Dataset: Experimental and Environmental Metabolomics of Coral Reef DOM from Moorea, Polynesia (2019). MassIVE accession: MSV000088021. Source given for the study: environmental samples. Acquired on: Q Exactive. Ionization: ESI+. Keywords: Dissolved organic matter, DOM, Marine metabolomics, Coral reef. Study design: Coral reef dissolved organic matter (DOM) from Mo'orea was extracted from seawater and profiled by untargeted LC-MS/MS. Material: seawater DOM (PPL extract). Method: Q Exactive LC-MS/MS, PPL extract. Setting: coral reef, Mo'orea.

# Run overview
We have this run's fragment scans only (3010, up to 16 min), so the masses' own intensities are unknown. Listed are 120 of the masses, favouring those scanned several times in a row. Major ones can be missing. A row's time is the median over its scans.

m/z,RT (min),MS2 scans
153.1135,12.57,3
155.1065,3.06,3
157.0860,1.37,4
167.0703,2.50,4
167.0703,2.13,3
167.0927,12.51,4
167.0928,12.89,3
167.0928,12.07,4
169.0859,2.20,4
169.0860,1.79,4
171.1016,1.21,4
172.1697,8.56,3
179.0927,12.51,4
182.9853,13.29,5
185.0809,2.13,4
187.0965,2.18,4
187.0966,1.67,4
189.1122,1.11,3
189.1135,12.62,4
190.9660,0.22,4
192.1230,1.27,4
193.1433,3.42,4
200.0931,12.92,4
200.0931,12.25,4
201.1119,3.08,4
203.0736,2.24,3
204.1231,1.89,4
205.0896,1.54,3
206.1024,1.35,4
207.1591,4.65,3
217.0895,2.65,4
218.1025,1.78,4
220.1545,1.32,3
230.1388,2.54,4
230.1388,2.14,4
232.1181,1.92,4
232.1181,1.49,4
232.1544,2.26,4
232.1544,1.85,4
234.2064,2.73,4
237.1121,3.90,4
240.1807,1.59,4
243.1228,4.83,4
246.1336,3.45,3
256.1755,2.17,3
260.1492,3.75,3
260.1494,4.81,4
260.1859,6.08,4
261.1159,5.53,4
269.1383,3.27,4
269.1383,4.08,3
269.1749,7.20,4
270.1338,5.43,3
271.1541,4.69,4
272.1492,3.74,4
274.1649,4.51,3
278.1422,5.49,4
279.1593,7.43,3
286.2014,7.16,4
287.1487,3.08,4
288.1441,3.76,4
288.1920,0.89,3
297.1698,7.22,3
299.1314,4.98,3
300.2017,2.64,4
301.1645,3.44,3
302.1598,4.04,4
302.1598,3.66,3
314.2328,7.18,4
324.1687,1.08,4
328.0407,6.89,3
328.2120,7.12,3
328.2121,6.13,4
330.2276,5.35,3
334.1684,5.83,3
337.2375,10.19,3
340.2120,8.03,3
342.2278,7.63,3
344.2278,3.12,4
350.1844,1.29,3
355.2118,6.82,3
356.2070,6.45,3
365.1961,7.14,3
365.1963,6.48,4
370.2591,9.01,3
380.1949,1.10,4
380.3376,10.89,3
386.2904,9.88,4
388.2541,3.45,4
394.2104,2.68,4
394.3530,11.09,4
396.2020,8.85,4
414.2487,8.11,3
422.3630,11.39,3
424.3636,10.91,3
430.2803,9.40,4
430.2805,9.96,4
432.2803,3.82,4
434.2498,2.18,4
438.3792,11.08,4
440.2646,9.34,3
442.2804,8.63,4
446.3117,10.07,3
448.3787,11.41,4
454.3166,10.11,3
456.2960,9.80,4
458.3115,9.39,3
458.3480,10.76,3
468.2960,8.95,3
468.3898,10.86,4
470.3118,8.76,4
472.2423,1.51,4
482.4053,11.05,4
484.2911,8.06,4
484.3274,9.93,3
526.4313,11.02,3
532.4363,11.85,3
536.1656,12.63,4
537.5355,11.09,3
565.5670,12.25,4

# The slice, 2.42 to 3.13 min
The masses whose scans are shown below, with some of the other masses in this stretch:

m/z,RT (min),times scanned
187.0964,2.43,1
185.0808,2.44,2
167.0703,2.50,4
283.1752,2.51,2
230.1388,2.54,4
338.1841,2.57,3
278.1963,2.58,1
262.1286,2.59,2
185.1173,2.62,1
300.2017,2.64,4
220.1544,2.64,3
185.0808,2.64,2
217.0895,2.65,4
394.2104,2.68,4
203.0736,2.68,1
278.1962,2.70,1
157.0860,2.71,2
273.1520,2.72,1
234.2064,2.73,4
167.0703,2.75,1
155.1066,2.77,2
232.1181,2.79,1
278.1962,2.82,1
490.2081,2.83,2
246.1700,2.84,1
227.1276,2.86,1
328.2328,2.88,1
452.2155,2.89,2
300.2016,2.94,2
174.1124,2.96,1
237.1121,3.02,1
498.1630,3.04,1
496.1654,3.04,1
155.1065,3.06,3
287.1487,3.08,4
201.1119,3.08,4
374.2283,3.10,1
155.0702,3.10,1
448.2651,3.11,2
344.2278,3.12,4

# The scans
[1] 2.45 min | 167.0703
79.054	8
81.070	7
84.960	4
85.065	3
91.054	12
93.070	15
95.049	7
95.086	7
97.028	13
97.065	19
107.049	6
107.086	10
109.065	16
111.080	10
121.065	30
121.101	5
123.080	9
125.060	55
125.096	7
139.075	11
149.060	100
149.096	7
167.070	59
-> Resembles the [M+H-H2O]+ spectrum of 3,4-dihydroxyphenylglycol (OCC(O)c1ccc(O)c(O)c1, m/z 153.0546); the precursor differs by +CH2. That gives C9H11O3+. The link is tentative.
Peak formulas, by exact mass:
79.054: C6H7+
81.070: C6H9+
93.070: C7H9+
95.049: C6H7O+
95.086: C7H11+
97.065: C6H9O+
107.049: C7H7O+
109.065: C7H9O+
111.080: C7H11O+
121.065: C8H9O+
139.075: C8H11O2+
149.060: C9H9O2+
167.070: C9H11O3+ precursor

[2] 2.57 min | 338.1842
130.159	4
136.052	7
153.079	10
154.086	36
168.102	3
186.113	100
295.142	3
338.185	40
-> Low-mass fragments fit 154.086 C8H12NO2+. Candidate ion formulas, none certain: C14H29ClN3O4+ 0.12. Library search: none.

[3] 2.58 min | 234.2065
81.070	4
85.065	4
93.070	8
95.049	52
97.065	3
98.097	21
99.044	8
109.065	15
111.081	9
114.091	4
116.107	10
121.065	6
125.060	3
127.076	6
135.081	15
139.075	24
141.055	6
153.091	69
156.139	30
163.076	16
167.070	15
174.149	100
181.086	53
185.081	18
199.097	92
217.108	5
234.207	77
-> C12H28NO3+; most likely C12H27NO3 as [M+H]+. No structure assigned.

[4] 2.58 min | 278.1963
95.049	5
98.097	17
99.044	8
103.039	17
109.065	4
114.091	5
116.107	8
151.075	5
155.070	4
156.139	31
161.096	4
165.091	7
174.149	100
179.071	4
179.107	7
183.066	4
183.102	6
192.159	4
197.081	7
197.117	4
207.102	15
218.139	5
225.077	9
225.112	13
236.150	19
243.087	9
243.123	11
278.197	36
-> C13H28NO5+; most likely C13H27NO5 as [M+H]+. No structure assigned.
Peak formulas, by exact mass:
95.049: C6H7O+
98.097: C6H12N+
99.044: C5H7O2+
103.039: C4H7O3+
109.065: C7H9O+
114.091: C6H12NO+
116.107: C6H14NO+
151.075: C9H11O2+
156.139: C9H18NO+
174.149: C9H20NO2+
179.107: C11H15O2+
183.102: C10H15O3+
197.117: C11H17O3+
218.139: C10H20NO4+
236.150: C10H22NO5+
278.197: C13H28NO5+ precursor

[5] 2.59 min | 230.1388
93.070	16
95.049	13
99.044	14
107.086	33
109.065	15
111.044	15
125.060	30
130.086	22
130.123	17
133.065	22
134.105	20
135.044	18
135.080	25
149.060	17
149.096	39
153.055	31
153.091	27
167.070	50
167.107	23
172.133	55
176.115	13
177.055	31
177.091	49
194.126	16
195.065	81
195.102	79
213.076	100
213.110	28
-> Composition C11H20NO4+; not identified further.
Peak formulas, by exact mass:
93.070: C7H9+
95.049: C6H7O+
99.044: C5H7O2+
107.086: C8H11+
109.065: C7H9O+
111.044: C6H7O2+
133.065: C9H9O+
135.044: C8H7O2+
149.060: C9H9O2+
153.055: C8H9O3+
153.091: C9H13O2+
167.070: C9H11O3+
172.133: C9H18NO2+
177.091: C11H13O2+
195.102: C11H15O3+

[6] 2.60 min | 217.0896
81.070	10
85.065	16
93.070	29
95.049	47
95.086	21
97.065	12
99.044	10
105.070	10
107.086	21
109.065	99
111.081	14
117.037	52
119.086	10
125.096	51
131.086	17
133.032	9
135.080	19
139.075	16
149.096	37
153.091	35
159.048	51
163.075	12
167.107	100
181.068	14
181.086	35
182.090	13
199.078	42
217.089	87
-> Ion formula probably C10H17O3S+.
Peak formulas, by exact mass:
81.070: C6H9+
85.065: C5H9O+
93.070: C7H9+
95.049: C6H7O+
95.086: C7H11+
97.065: C6H9O+
99.044: C5H7O2+
105.070: C8H9+
107.086: C8H11+
109.065: C7H9O+
111.081: C7H11O+
117.037: C5H9OS+
119.086: C9H11+
125.096: C8H13O+
131.086: C10H11+
133.032: C5H9O2S+
139.075: C8H11O2+
153.091: C9H13O2+
159.048: C7H11O2S+
163.075: C10H11O2+
181.068: C10H13OS+
181.086: C10H13O3+
199.078: C10H15O2S+
217.089: C10H17O3S+ precursor

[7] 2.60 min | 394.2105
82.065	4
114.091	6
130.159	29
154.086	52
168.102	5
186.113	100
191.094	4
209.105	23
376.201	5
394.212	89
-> Low-mass fragments fit 154.086 C8H12NO2+, 130.159 C8H20N+, 114.091 C6H12NO+. Candidate ion formulas, none certain: C17H33ClN3O5+ 0.10. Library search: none.

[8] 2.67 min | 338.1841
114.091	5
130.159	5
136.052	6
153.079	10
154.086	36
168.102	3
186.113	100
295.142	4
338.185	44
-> Low-mass fragments fit 154.086 C8H12NO2+. Candidate ion formulas, none certain: C14H29ClN3O4+ 0.11. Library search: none.

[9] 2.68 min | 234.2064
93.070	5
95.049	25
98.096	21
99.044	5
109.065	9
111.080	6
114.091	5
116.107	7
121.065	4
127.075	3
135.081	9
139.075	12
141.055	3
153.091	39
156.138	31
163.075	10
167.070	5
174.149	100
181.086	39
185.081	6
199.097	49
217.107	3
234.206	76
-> C12H28NO3+; most likely C12H27NO3 as [M+H]+. No structure assigned.
Peak formulas, by exact mass:
93.070: C7H9+
95.049: C6H7O+
98.096: C6H12N+
99.044: C5H7O2+
109.065: C7H9O+
111.080: C7H11O+
114.091: C6H12NO+
116.107: C6H14NO+
156.138: C9H18NO+
174.149: C9H20NO2+
234.206: C12H28NO3+ precursor

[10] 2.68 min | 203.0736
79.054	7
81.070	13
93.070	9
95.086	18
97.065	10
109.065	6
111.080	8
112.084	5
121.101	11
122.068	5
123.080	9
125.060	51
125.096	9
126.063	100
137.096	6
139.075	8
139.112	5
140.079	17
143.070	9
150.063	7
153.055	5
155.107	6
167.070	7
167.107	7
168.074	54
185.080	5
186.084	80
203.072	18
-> Composition C9H15O3S+; not identified further. Possibly formed in the source. Some main peaks are unassigned, so the spectrum may be mixed.

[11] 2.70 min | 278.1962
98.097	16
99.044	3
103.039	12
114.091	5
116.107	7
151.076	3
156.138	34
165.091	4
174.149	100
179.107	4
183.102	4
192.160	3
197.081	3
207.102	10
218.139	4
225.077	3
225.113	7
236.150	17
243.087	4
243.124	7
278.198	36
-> C13H28NO5+; most likely C13H27NO5 as [M+H]+. No structure assigned.
Peak formulas, by exact mass:
98.097: C6H12N+
103.039: C4H7O3+
114.091: C6H12NO+
116.107: C6H14NO+
156.138: C9H18NO+
174.149: C9H20NO2+
183.102: C10H15O3+
236.150: C10H22NO5+
278.198: C13H28NO5+ precursor

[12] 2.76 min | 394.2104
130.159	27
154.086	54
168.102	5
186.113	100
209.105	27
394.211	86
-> Ion formula probably C18H33KN3O4+. This ion alone may not settle the call.
Peak formulas, by exact mass:
130.159: C8H20N+
154.086: C8H12NO2+
168.102: C9H14NO2+
186.113: C9H16NO3+
209.105: C9H18KN2O+
394.211: C18H33KN3O4+ precursor

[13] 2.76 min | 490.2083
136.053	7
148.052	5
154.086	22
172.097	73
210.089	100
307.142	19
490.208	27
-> Low-mass fragments fit 172.097 C8H14NO3+, 154.086 C8H12NO2+. No formula scored well. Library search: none.

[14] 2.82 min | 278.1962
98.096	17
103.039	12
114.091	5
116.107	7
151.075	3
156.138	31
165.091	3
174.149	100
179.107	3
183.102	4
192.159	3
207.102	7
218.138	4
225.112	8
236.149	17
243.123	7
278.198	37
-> C13H28NO5+; most likely C13H27NO5 as [M+H]+. No structure assigned.
Peak formulas, by exact mass:
98.096: C6H12N+
103.039: C4H7O3+
114.091: C6H12NO+
116.107: C6H14NO+
156.138: C9H18NO+
174.149: C9H20NO2+
236.149: C10H22NO5+
278.198: C13H28NO5+ precursor

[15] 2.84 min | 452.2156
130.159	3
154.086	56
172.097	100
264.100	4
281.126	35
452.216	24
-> Low-mass fragments fit 172.097 C8H14NO3+, 154.086 C8H12NO2+. Candidate ion formulas, none certain: C23H31N3NaO5+ 0.19. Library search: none.

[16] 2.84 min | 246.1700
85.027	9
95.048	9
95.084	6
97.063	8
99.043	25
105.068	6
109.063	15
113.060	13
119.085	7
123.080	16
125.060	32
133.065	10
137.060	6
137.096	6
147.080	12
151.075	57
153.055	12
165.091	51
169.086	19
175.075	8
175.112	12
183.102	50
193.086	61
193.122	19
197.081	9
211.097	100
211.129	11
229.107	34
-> C12H24NO4+; most likely C12H20O4 as [M+NH4]+. No structure assigned.
Peak formulas, by exact mass:
113.060: C6H9O2+
119.085: C9H11+
133.065: C9H9O+
137.096: C9H13O+
147.080: C10H11O+
151.075: C9H11O2+
169.086: C9H13O3+
175.112: C12H15O+
183.102: C10H15O3+
193.122: C12H17O2+

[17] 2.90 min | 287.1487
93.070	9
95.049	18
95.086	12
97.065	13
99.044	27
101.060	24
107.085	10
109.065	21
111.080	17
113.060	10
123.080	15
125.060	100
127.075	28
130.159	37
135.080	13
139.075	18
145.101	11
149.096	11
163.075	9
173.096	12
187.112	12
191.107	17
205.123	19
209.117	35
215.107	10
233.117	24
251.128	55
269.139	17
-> C14H23O6+; most likely C14H22O6 as [M+H]+. No structure assigned.
Peak formulas, by exact mass:
93.070: C7H9+
95.049: C6H7O+
95.086: C7H11+
97.065: C6H9O+
99.044: C5H7O2+
101.060: C5H9O2+
107.085: C8H11+
109.065: C7H9O+
111.080: C7H11O+
113.060: C6H9O2+
127.075: C7H11O2+
139.075: C8H11O2+
145.101: C11H13+
173.096: C12H13O+
187.112: C13H15O+
191.107: C12H15O2+
205.123: C13H17O2+
209.117: C12H17O3+
215.107: C14H15O2+
233.117: C14H17O3+
251.128: C14H19O4+
269.139: C14H21O5+

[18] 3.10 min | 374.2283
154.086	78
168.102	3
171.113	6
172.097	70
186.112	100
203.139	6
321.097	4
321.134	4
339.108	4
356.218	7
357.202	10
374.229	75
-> Composition C17H32N3O6+; not identified further.
Peak formulas, by exact mass:
154.086: C8H12NO2+
171.113: C8H15N2O2+
172.097: C8H14NO3+
186.112: C9H16NO3+
203.139: C9H19N2O3+
356.218: C17H30N3O5+
357.202: C17H29N2O6+
374.229: C17H32N3O6+ precursor

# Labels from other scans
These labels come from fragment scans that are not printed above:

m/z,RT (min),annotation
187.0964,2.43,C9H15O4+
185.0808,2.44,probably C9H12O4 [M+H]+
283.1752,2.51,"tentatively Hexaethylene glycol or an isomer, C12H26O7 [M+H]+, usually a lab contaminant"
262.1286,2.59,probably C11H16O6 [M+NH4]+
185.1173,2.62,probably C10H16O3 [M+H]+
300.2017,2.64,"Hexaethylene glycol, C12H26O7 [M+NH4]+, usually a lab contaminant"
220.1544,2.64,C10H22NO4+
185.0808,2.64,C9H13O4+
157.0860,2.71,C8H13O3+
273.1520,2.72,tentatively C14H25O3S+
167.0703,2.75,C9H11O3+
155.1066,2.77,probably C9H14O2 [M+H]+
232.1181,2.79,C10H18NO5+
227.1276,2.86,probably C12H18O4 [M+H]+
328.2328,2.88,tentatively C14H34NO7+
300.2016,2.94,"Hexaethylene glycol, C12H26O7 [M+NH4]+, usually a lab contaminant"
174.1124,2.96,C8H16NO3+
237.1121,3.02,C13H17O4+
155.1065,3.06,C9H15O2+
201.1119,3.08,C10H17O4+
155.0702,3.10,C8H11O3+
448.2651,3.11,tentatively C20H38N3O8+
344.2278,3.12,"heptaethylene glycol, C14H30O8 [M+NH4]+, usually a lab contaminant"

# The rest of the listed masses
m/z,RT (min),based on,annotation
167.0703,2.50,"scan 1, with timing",probably [M+H-H2O]+ of the molecule that gives 185.0808 (C9H12O4)
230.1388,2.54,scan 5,C11H20NO4+
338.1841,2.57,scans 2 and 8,unlabelled
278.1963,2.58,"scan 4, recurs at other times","probably C13H27NO5 [M+H]+ (perhaps background, or a peak's tail)"
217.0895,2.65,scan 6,tentatively C10H17O3S+
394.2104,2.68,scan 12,tentatively C18H33KN3O4+
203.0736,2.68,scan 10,probably C9H15O3S+ (the spectrum may be mixed)
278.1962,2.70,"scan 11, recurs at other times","probably C13H27NO5 [M+H]+ (perhaps background, or a peak's tail)"
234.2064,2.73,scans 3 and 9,probably C12H27NO3 [M+H]+
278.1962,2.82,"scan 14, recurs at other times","probably C13H27NO5 [M+H]+ (perhaps background, or a peak's tail)"
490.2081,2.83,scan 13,unlabelled
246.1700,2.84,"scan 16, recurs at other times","probably C12H20O4 [M+NH4]+ (perhaps background, or a peak's tail)"
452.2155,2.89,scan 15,unlabelled
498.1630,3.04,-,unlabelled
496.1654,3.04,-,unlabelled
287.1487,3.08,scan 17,probably C14H22O6 [M+H]+
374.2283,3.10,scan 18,C17H32N3O6+

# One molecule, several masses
- At 2.44 min, 2 masses probably come from one molecule, C9H12O4: 185.0808 [M+H]+ and 167.0703 [M+H-H2O]+.